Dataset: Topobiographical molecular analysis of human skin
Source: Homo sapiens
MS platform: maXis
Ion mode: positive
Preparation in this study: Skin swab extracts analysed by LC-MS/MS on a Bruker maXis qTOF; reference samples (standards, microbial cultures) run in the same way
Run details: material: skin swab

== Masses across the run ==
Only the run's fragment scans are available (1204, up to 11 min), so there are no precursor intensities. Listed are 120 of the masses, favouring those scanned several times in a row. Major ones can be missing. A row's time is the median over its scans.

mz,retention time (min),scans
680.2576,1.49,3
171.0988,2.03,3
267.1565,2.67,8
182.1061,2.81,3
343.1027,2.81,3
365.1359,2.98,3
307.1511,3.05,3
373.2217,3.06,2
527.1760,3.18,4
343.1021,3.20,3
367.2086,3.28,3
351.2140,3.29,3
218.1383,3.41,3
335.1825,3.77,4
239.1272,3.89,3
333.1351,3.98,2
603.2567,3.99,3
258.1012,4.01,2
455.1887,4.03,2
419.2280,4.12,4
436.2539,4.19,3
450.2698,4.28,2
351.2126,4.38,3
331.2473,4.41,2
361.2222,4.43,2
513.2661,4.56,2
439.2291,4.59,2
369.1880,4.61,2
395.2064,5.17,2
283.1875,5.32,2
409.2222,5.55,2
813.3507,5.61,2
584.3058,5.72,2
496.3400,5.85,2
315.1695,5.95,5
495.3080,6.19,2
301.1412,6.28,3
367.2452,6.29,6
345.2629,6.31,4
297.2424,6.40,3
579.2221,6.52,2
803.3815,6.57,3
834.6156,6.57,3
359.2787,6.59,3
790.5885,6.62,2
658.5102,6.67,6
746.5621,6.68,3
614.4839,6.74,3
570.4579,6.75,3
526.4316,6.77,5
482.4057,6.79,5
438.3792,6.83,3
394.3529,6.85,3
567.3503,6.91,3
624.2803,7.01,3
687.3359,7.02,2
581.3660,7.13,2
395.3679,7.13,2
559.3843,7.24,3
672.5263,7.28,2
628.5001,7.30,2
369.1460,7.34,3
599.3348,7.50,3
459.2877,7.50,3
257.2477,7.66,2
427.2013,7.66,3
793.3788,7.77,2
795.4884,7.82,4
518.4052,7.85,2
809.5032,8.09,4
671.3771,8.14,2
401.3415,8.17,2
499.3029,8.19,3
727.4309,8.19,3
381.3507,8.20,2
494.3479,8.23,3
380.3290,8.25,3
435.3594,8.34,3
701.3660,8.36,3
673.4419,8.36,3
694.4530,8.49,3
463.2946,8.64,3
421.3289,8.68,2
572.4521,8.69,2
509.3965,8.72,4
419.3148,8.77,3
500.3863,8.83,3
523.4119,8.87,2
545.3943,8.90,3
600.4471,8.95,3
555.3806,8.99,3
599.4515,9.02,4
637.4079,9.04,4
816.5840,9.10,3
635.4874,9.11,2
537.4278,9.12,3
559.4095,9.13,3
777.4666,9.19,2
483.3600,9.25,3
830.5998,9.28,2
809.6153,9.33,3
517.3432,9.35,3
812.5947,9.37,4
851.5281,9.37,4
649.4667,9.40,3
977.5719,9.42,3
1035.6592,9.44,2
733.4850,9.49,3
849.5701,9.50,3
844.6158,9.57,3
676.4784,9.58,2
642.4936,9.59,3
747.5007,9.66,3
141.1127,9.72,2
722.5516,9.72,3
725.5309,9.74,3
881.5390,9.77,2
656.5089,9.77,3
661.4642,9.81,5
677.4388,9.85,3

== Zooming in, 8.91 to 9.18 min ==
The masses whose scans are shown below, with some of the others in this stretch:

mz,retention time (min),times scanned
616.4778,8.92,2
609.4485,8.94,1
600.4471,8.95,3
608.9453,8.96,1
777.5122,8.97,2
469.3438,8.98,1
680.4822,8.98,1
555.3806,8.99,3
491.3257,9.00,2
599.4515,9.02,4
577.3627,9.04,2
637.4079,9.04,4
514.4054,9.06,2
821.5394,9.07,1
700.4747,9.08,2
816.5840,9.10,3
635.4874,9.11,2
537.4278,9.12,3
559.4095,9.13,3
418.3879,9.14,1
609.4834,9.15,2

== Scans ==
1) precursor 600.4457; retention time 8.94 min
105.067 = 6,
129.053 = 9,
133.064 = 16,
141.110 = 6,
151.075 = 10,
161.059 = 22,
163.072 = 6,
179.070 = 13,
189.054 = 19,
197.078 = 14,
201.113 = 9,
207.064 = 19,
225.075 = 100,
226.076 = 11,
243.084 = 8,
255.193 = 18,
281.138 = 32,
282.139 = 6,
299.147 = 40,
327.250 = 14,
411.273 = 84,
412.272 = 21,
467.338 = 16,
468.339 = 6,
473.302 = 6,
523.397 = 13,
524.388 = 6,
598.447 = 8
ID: Tentative composition C33H62NO8+.
Peak assignments:
  129.053 C6H9O3+
  133.064 C9H9O+
  151.075 C9H11O2+
  161.059 C10H9O2+
  179.070 C10H11O3+
  189.054 C11H9O3+
  197.078 C10H13O4+
  207.064 C11H11O4+
  225.075 C11H13O5+
  243.084 C11H15O6+
  255.193 C15H27O3+
  281.138 C15H21O5+
  299.147 C15H23O6+
  327.250 C19H35O4+
  411.273 C23H39O6+
  467.338 C27H47O6+
  523.397 C31H55O6+ (C2H7NO2 lost)
  524.388 C30H54NO6+ (C3H8O2 lost)

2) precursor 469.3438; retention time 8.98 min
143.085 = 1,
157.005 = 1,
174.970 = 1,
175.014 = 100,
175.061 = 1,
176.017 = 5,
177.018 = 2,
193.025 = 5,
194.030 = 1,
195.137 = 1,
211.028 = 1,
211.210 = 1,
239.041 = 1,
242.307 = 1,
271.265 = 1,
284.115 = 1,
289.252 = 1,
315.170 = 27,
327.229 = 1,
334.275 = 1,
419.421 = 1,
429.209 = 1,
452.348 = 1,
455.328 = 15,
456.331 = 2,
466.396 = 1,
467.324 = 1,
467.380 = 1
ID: Likely formula C27H49O4P ([M+H]+, ion C27H50O4P+).
Peak assignments:
  175.014 C6H8O4P+
  315.170 C16H28O4P+
  455.328 C26H48O4P+ (CH2 lost)
Structure candidates for C27H49O4P [M+H]+, most likely first:
  CC(C)CCCCCCCCOP(=O)(OCCCCCCCC(C)C)Oc1ccccc1 (in silico): 0.13
  CCCCCCCCCCCOP(=O)(OCCCCCCCCCC)Oc1ccccc1 (in silico): 0.06
  not listed: 0.81

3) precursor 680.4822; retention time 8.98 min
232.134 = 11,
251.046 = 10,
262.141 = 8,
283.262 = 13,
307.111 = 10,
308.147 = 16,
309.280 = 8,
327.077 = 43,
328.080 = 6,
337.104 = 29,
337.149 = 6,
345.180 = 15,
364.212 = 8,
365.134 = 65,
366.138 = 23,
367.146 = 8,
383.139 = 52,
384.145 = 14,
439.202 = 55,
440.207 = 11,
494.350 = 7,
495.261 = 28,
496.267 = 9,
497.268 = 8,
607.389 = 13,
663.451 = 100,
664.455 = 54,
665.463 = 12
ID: Likely Tris(2,4-di-tert-butylphenyl)phosphate, CC(C)(C)c1ccc(OP(=O)(Oc2ccc(C(C)(C)C)cc2C(C)(C)C)Oc2ccc(C(C)(C)C)cc2C(C)(C)C)c(C(C)(C)C)c1 (C42H63O4P, [M+NH4]+).
Peak assignments:
  383.139 C22H24O4P+
  439.202 C26H32O4P+
  495.261 C30H40O4P+
  607.389 C38H56O4P+ (C4H11N lost)
  663.451 C42H64O4P+ (NH3 lost)
Structure candidates for C42H63O4P [M+NH4]+, most likely first:
  Tris(2,4-di-tert-butylphenyl)phosphate, CC(C)(C)c1ccc(OP(=O)(Oc2ccc(C(C)(C)C)cc2C(C)(C)C)Oc2ccc(C(C)(C)C)cc2C(C)(C)C)c(C(C)(C)C)c1: 0.81
  not listed: 0.19

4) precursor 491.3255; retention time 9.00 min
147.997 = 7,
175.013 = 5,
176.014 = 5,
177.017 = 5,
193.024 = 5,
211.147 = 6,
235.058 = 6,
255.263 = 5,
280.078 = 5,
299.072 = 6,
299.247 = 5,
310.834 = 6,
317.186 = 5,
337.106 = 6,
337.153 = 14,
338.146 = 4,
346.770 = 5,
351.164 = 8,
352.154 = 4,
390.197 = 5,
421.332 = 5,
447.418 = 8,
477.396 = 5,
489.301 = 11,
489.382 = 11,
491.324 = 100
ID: Comes out with scan 2, and together they fit one molecule, C27H49O4P, as [M+H]+ there and [M+Na]+ here. The ion is then C27H49NaO4P+.

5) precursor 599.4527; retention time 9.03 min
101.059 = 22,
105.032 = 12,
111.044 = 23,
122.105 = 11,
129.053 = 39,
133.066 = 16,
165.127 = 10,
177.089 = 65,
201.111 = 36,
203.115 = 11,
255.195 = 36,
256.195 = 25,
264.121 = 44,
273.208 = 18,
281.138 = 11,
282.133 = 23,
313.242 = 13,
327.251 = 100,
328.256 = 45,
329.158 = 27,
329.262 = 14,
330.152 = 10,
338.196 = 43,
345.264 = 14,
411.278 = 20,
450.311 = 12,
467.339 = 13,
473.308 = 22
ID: Likely formula C34H62O8 ([M+H]+, ion C34H63O8+).
Peak assignments:
  101.059 C5H9O2+
  105.032 C7H5O+
  111.044 C6H7O2+
  129.053 C6H9O3+
  133.066 C9H9O+
  165.127 C11H17O+
  177.089 C11H13O2+
  201.111 C10H17O4+
  255.195 C15H27O3+
  281.138 C15H21O5+
  327.251 C19H35O4+
  329.158 C16H25O7+
  345.264 C19H37O5+
  467.339 C27H47O6+
  473.308 C25H45O8+

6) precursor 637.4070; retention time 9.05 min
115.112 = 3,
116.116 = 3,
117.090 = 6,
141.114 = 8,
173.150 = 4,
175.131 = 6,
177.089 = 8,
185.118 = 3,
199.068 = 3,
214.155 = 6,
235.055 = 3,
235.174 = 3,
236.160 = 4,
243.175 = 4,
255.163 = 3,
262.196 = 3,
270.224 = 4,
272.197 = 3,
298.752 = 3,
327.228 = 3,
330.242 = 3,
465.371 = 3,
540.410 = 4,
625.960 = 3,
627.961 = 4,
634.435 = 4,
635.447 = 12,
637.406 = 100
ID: Elutes with scan 5, and the two masses fit one molecule, C34H62O8, as [M+H]+ there and [M+K]+ here. That would make the ion C34H62KO8+.

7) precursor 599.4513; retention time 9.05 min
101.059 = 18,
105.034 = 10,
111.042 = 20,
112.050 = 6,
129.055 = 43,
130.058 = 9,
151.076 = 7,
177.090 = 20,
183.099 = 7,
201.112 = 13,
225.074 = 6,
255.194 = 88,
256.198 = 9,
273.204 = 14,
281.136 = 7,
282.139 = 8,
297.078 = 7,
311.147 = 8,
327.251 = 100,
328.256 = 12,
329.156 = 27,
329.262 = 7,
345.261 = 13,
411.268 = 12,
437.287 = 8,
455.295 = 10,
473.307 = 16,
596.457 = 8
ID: Likely formula C34H62O8 ([M+H]+, ion C34H63O8+).
Peak assignments:
  101.059 C5H9O2+
  105.034 C7H5O+
  111.042 C6H7O2+
  129.055 C6H9O3+
  151.076 C9H11O2+
  177.090 C11H13O2+
  183.099 C10H15O3+
  201.112 C10H17O4+
  225.074 C11H13O5+
  255.194 C15H27O3+
  273.204 C15H29O4+
  281.136 C15H21O5+
  311.147 C16H23O6+
  327.251 C19H35O4+
  329.156 C16H25O7+
  345.261 C19H37O5+
  411.268 C23H39O6+
  455.295 C25H43O7+
  473.307 C25H45O8+

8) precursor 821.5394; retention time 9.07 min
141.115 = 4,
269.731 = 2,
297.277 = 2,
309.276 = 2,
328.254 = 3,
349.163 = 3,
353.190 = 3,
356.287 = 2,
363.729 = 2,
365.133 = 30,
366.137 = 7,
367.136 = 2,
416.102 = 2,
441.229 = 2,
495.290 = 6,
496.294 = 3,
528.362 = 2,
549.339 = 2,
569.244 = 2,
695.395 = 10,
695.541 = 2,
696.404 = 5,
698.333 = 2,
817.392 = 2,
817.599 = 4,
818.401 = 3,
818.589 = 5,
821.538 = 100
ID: Likely formula C44H78O12 ([M+Na]+, ion C44H78NaO12+). Another ion of the same compound would help confirm this.
Peak assignments:
  297.277 C19H37O2+
  695.395 C35H60NaO12+
  821.538 precursor

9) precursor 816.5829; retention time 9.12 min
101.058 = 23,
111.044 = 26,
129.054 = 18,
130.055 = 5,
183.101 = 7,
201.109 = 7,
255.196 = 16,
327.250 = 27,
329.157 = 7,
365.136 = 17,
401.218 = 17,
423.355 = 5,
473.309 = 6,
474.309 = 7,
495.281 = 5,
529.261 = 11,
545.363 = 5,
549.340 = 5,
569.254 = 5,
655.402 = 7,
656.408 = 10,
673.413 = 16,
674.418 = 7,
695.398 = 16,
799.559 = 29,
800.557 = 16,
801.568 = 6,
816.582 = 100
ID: Comes out with scan 8, and the two masses fit one molecule, C44H78O12, as [M+Na]+ there and [M+NH4]+ here. That would make the ion C44H82NO12+.
Peak assignments:
  101.058 C5H9O2+
  111.044 C6H7O2+
  129.054 C6H9O3+
  183.101 C10H15O3+
  201.109 C10H17O4+
  255.196 C15H27O3+
  327.250 C19H35O4+
  329.157 C16H25O7+
  365.136 C22H21O5+
  423.355 C30H47O+
  473.309 C25H45O8+
  474.309 C24H44NO8+
  495.281 C23H43O11+
  545.363 C29H53O9+
  673.413 C35H61O12+
  799.559 C44H79O12+ (NH3 lost)
  816.582 precursor

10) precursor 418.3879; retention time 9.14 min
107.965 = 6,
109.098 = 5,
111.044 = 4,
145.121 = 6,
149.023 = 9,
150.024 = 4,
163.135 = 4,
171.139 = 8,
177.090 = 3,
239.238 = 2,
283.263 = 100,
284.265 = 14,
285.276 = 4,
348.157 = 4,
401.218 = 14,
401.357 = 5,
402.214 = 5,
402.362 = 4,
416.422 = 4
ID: The ion is C24H52NO4+. Much of the strong signal is not assigned to this ion.

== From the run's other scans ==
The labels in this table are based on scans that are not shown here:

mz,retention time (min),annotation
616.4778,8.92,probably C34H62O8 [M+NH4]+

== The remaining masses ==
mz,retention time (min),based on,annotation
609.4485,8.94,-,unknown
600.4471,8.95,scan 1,tentatively C33H62NO8+
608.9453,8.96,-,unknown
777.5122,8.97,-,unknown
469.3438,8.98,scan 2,probably C27H49O4P [M+H]+
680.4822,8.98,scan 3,"likely Tris(2,4-di-tert-butylphenyl)phosphate, C42H63O4P [M+NH4]+, usually a lab contaminant"
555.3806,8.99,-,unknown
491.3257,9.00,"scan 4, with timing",probably [M+Na]+ of the molecule that gives 469.3438 (C27H49O4P)
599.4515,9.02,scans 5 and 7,probably C34H62O8 [M+H]+
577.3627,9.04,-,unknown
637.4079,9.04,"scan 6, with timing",probably [M+K]+ of the molecule that gives 599.4515 (C34H62O8)
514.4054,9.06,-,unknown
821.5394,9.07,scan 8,probably C44H78O12 [M+Na]+
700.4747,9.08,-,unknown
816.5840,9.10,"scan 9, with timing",probably [M+NH4]+ of the molecule that gives 821.5394 (C44H78O12)
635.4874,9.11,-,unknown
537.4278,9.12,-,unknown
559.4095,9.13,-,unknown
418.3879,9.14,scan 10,probably C24H52NO4+ (the spectrum may be mixed)
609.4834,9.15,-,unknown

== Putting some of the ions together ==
- At 8.98 min, 2 masses probably come from one molecule, C27H49O4P: 469.3438 [M+H]+ and 491.3257 [M+Na]+.
- At 9.02 min, 2 masses probably come from one molecule, C34H62O8: 599.4515 [M+H]+ and 637.4079 [M+K]+.
- At 9.07 min, 2 masses probably come from one molecule, C44H78O12: 821.5394 [M+Na]+ and 816.5840 [M+NH4]+.